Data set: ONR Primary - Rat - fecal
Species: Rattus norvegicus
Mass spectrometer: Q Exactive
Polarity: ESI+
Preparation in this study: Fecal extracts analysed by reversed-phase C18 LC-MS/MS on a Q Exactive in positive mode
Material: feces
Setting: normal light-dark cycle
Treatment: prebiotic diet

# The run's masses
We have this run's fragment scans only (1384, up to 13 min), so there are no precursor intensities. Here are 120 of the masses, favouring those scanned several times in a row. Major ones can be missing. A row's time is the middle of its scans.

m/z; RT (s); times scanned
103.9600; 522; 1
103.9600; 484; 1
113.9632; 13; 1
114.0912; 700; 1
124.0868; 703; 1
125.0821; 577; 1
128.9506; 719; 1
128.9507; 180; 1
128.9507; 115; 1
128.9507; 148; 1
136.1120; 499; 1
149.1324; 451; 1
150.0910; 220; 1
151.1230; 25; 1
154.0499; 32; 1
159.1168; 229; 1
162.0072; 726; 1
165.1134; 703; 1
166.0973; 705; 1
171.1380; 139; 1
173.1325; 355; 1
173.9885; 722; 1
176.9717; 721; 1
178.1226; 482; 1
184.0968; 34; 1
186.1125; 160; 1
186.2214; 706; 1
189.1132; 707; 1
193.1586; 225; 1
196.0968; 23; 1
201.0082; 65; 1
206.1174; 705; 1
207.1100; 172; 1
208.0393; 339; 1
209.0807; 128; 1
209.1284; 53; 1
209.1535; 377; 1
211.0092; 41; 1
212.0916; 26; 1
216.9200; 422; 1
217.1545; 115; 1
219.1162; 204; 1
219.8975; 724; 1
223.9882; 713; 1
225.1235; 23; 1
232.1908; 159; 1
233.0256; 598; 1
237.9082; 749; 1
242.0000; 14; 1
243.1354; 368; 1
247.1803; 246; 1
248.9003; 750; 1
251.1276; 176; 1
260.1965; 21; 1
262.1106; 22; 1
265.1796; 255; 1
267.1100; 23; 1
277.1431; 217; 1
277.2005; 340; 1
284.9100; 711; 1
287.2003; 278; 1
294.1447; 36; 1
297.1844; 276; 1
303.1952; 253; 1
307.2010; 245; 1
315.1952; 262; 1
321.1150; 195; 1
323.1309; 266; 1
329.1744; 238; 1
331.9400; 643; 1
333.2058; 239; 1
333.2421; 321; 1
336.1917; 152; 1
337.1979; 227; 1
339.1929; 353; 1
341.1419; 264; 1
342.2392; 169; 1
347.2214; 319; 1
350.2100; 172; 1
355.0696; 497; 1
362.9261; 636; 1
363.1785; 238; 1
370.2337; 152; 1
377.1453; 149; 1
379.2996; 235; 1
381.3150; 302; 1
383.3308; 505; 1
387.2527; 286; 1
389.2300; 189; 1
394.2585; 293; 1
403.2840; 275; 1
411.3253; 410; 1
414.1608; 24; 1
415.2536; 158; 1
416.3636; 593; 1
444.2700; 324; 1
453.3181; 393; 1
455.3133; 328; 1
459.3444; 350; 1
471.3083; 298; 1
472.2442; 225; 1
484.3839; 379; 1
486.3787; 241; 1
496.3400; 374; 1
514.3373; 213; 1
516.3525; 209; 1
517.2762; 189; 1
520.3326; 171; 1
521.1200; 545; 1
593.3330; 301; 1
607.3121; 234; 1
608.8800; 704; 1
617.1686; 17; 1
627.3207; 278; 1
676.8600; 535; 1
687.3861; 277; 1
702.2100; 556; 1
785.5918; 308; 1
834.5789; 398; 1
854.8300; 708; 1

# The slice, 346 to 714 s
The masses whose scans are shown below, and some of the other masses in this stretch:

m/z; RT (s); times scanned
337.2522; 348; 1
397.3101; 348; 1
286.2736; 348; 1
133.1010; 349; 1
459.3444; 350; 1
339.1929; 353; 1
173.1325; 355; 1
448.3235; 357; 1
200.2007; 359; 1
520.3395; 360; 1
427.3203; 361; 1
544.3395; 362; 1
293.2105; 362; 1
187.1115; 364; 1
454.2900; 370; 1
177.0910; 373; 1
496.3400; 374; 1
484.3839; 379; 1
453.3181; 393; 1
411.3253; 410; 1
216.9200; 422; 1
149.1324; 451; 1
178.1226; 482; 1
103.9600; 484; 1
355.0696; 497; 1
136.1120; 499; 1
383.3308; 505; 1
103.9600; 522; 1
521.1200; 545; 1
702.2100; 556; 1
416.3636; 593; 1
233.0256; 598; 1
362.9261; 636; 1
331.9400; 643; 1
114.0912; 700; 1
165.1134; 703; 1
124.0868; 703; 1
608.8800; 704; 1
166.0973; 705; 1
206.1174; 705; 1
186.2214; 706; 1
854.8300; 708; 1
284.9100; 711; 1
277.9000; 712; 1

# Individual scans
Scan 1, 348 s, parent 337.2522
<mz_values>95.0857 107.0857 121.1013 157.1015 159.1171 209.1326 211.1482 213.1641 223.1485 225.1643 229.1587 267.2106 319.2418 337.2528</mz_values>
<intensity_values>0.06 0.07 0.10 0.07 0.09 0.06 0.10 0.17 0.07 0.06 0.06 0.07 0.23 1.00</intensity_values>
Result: Ion formula C24H33O+; adduct and structure open. Confidence 0.99.
Peak formulas, by exact mass: 95.0857 C7H11+ | 107.0857 C8H11+ | 121.1013 C9H13+ | 157.1015 C12H13+ | 159.1171 C12H15+ | 209.1326 C16H17+ | 211.1482 C16H19+ | 213.1641 C16H21+ | 223.1485 C17H19+ | 225.1643 C17H21+ | 229.1587 C16H21O+ | 267.2106 C20H27+ | 319.2418 C24H31+ | 337.2528 C24H33O+ precursor

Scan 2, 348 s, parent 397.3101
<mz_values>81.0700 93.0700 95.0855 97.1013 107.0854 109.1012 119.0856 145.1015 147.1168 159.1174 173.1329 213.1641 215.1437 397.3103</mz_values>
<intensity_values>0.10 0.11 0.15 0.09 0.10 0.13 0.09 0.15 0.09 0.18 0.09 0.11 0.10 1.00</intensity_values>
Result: Ion formula C27H41O2+; adduct and structure open. Confidence 1.00. Likely class: Steroids and steroid derivatives.
Peak formulas, by exact mass: 81.0700 C6H9+ | 93.0700 C7H9+ | 95.0855 C7H11+ | 97.1013 C7H13+ | 107.0854 C8H11+ | 109.1012 C8H13+ | 119.0856 C9H11+ | 145.1015 C11H13+ | 147.1168 C11H15+ | 159.1174 C12H15+ | 173.1329 C13H17+ | 213.1641 C16H21+ | 215.1437 C15H19O+ | 397.3103 C27H41O2+ precursor
Chance of each structure: 3beta,7alpha-Dihydroxy-5-cholestenoate, CC(CCCC(C)C1CCC2C3C(O)C=C4CC(O)CCC4(C)C3CCC12C)C(=O)O as [M+H-2H2O]+, p=0.22 | CC(CCCC(C)C1CCC2C3C=CC4=CC(O)CCC4(C)C3CCC12C)C(=O)O as [M+H-H2O]+, p=0.04 | 3beta,4beta-dihydroxycholest-5-en-26-oate, CC(CCCC(C)C1CCC2C3CC=C4C(O)C(O)CCC4(C)C3CCC12C)C(=O)O as [M+H-2H2O]+, p=0.04 | something else, p=0.70

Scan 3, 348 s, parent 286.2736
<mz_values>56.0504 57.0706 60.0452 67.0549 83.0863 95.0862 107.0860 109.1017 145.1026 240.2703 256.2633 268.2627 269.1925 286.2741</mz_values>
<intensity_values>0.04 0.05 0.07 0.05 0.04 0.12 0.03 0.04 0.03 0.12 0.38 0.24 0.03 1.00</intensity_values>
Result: Ion formula C17H36NO2+; adduct and structure open. Confidence 1.00.
Peak formulas, by exact mass: 56.0504 C3H6N+ | 57.0706 C4H9+ | 60.0452 C2H6NO+ | 67.0549 C5H7+ | 83.0863 C6H11+ | 95.0862 C7H11+ | 107.0860 C8H11+ | 109.1017 C8H13+ | 256.2633 C16H34NO+ | 268.2627 C17H34NO+ | 286.2741 C17H36NO2+ precursor

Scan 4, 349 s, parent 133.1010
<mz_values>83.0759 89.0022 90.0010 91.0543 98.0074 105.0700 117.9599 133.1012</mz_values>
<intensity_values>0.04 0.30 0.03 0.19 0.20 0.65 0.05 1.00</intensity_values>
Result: Ion formula C10H13+; adduct and structure open. Confidence 1.00.
Peak formulas, by exact mass: 91.0543 C7H7+ | 105.0700 C8H9+ | 133.1012 C10H13+ precursor

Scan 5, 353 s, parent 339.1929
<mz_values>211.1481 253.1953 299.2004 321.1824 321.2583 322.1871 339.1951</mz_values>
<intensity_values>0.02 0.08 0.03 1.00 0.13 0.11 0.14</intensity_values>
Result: C20H28NaO3+; most likely C20H28O3 as [M+Na]+. No structure assigned. Confidence 0.91.
Peak formulas, by exact mass: 253.1953 C19H25+ | 321.1824 C20H26NaO2+ | 339.1951 C20H28NaO3+ precursor
Chance of each structure for C20H28O3 [M+Na]+: CC(C)(O)c1ccc2c(c1)CCC1C(C)(C(=O)O)CCCC21C, p=0.46 | CC(C)c1ccc2c(c1)C(O)CC1C(C)(C(=O)O)CCCC21C, p=0.10 | something else, p=0.44

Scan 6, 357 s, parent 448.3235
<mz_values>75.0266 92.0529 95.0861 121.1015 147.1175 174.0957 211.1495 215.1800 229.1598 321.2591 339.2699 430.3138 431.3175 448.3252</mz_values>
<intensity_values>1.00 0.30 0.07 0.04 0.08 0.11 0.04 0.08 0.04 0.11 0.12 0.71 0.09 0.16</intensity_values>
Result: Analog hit: Met-DCA | CSCCC(NC(=O)CCC(C)C1CCC2C3CCC4CC(O)CCC4(C)C3CC(O)C12C)C(=O)O | [M+H-H2O]+ | delta -58.0055 | -C2H2O2. That gives C27H46NO2S+. The link is tentative.
Peak formulas, by exact mass: 75.0266 C3H7S+ | 92.0529 C3H10NS+ | 95.0861 C7H11+ | 121.1015 C9H13+ | 147.1175 C11H15+ | 174.0957 C8H16NOS+ | 215.1800 C16H23+ | 229.1598 C16H21O+ | 321.2591 C24H33+ | 339.2699 C24H35O+ | 430.3138 C27H44NOS+ | 448.3252 C27H46NO2S+ precursor

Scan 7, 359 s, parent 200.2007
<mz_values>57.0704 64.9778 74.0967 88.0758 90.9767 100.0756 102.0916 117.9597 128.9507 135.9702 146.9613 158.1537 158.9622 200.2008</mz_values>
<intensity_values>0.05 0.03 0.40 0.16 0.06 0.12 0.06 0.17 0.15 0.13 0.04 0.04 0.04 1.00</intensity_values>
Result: C12H26NO+; most likely C12H25NO as [M+H]+. No structure assigned. Confidence 0.95. Likely class: Fatty Acyls.
Peak formulas, by exact mass: 57.0704 C4H9+ | 74.0967 C4H12N+ | 88.0758 C4H10NO+ | 100.0756 C5H10NO+ | 102.0916 C5H12NO+ | 158.1537 C9H20NO+ | 200.2008 C12H26NO+ precursor
Chance of each structure for C12H25NO [M+H]+: N,N-diethyloctanamide, CCCCCCCC(=O)N(CC)CC, p=0.09 | Dodecanamide, CCCCCCCCCCCC(N)=O, p=0.07 | something else, p=0.84

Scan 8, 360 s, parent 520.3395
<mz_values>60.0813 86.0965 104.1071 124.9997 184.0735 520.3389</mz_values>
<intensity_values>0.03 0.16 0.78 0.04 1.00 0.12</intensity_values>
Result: lysophosphatidylcholine; LPC 18:2; C26H50NO7P; [M+H]+.
Peak formulas, by exact mass: 86.0965 C5H12N+ | 104.1071 C5H14NO+ | 184.0735 C5H15NO4P+ | 520.3389 C26H51NO7P+ precursor

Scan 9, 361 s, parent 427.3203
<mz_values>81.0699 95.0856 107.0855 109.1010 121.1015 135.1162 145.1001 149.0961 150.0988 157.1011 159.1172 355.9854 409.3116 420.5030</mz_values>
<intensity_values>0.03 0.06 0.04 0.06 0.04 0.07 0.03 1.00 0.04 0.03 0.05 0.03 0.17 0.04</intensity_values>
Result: Ion formula C28H43O3+; adduct and structure open. Confidence 1.00.
Peak formulas, by exact mass: 95.0856 C7H11+ | 107.0855 C8H11+ | 109.1010 C8H13+ | 135.1162 C10H15+ | 149.0961 C10H13O+ | 159.1172 C12H15+ | 409.3116 C28H41O2+

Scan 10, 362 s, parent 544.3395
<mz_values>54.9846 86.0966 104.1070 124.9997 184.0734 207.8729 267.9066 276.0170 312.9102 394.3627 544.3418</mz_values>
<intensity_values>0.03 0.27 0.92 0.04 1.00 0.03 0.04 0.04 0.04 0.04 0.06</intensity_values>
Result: Lipid: LPC 20:4 (C28H50NO7P, [M+H]+).
Peak formulas, by exact mass: 86.0966 C5H12N+ | 104.1070 C5H14NO+ | 184.0734 C5H15NO4P+ | 544.3418 C28H51NO7P+ precursor

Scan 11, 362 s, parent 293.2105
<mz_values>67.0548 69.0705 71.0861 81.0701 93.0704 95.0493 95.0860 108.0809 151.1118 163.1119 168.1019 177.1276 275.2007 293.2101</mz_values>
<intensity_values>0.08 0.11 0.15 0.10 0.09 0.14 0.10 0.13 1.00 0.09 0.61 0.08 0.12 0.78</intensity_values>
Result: Ion formula C18H29O3+; adduct and structure open. Confidence 1.00.
Peak formulas, by exact mass: 67.0548 C5H7+ | 69.0705 C5H9+ | 71.0861 C5H11+ | 81.0701 C6H9+ | 93.0704 C7H9+ | 95.0493 C6H7O+ | 95.0860 C7H11+ | 151.1118 C10H15O+ | 163.1119 C11H15O+ | 177.1276 C12H17O+ | 275.2007 C18H27O2+ | 293.2101 C18H29O3+ precursor

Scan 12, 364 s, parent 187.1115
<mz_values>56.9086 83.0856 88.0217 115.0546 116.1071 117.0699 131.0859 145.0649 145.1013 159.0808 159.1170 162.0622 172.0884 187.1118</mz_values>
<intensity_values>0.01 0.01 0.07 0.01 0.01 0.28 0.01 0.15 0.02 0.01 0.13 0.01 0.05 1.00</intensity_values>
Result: Ion formula C13H15O+; adduct and structure open. Confidence 1.00.
Peak formulas, by exact mass: 117.0699 C9H9+ | 131.0859 C10H11+ | 145.0649 C10H9O+ | 145.1013 C11H13+ | 159.1170 C12H15+ | 172.0884 C12H12O+• | 187.1118 C13H15O+ precursor

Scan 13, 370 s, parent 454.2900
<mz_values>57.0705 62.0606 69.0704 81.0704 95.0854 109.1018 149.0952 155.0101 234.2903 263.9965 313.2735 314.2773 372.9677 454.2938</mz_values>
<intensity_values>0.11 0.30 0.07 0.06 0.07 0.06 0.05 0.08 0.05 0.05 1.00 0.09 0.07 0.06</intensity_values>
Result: Level 3: LPE 16:0 | C21H44NO7P | [M+H]+.
Peak formulas, by exact mass: 57.0705 C4H9+ | 62.0606 C2H8NO+ | 69.0704 C5H9+ | 81.0704 C6H9+ | 95.0854 C7H11+ | 109.1018 C8H13+ | 155.0101 C3H8O5P+ | 313.2735 C19H37O3+ | 454.2938 C21H45NO7P+ precursor

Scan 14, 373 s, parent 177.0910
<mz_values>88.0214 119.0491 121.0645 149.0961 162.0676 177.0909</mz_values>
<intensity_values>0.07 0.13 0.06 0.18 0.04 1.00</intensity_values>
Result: Ion formula C11H13O2+; adduct and structure open. Confidence 0.99.
Peak formulas, by exact mass: 119.0491 C8H7O+ | 121.0645 C8H9O+ | 149.0961 C10H13O+ | 162.0676 C10H10O2+• | 177.0909 C11H13O2+ precursor
Chance of each structure for C11H12O2 [M+H]+: 3-(4-methoxyphenyl)-2-methylprop-2-enal, COc1ccc(C=C(C)C=O)cc1, p=0.11 | something else, p=0.89

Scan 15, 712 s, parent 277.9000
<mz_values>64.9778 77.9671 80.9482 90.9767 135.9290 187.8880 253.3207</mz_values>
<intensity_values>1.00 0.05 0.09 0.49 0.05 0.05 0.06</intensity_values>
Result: Reads as inorganic or metal-containing ion. Confidence 0.65.

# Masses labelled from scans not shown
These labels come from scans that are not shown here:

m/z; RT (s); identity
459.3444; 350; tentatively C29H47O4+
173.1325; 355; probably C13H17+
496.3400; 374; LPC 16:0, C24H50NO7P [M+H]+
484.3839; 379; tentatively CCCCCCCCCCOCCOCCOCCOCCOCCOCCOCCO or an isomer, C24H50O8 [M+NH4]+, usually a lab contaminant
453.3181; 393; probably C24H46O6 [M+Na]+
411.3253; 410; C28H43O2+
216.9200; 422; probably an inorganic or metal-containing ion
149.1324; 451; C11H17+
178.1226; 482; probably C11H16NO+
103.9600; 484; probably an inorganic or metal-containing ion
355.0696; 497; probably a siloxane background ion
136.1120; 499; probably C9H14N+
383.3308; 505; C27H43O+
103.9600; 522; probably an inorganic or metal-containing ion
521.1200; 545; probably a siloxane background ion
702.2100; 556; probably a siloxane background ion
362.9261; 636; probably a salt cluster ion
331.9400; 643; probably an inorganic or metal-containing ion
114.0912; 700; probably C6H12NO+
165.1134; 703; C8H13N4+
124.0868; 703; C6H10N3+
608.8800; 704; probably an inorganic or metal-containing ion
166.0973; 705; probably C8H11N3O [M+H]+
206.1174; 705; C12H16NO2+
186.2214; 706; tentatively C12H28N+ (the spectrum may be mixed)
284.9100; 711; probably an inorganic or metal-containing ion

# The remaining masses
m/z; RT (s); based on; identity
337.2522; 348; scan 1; C24H33O+
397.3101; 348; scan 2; C27H41O2+
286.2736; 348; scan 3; C17H36NO2+
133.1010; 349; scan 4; C10H13+
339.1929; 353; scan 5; probably C20H28O3 [M+Na]+
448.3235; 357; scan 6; C27H46NO2S+
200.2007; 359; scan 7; probably C12H25NO [M+H]+
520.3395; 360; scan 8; LPC 18:2, C26H50NO7P [M+H]+
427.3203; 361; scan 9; C28H43O3+
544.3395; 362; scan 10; LPC 20:4, C28H50NO7P [M+H]+
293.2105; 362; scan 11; C18H29O3+
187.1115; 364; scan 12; C13H15O+
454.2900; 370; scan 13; LPE 16:0, C21H44NO7P [M+H]+
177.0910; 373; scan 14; C11H13O2+
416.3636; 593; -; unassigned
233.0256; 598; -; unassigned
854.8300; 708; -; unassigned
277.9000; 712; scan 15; probably an inorganic or metal-containing ion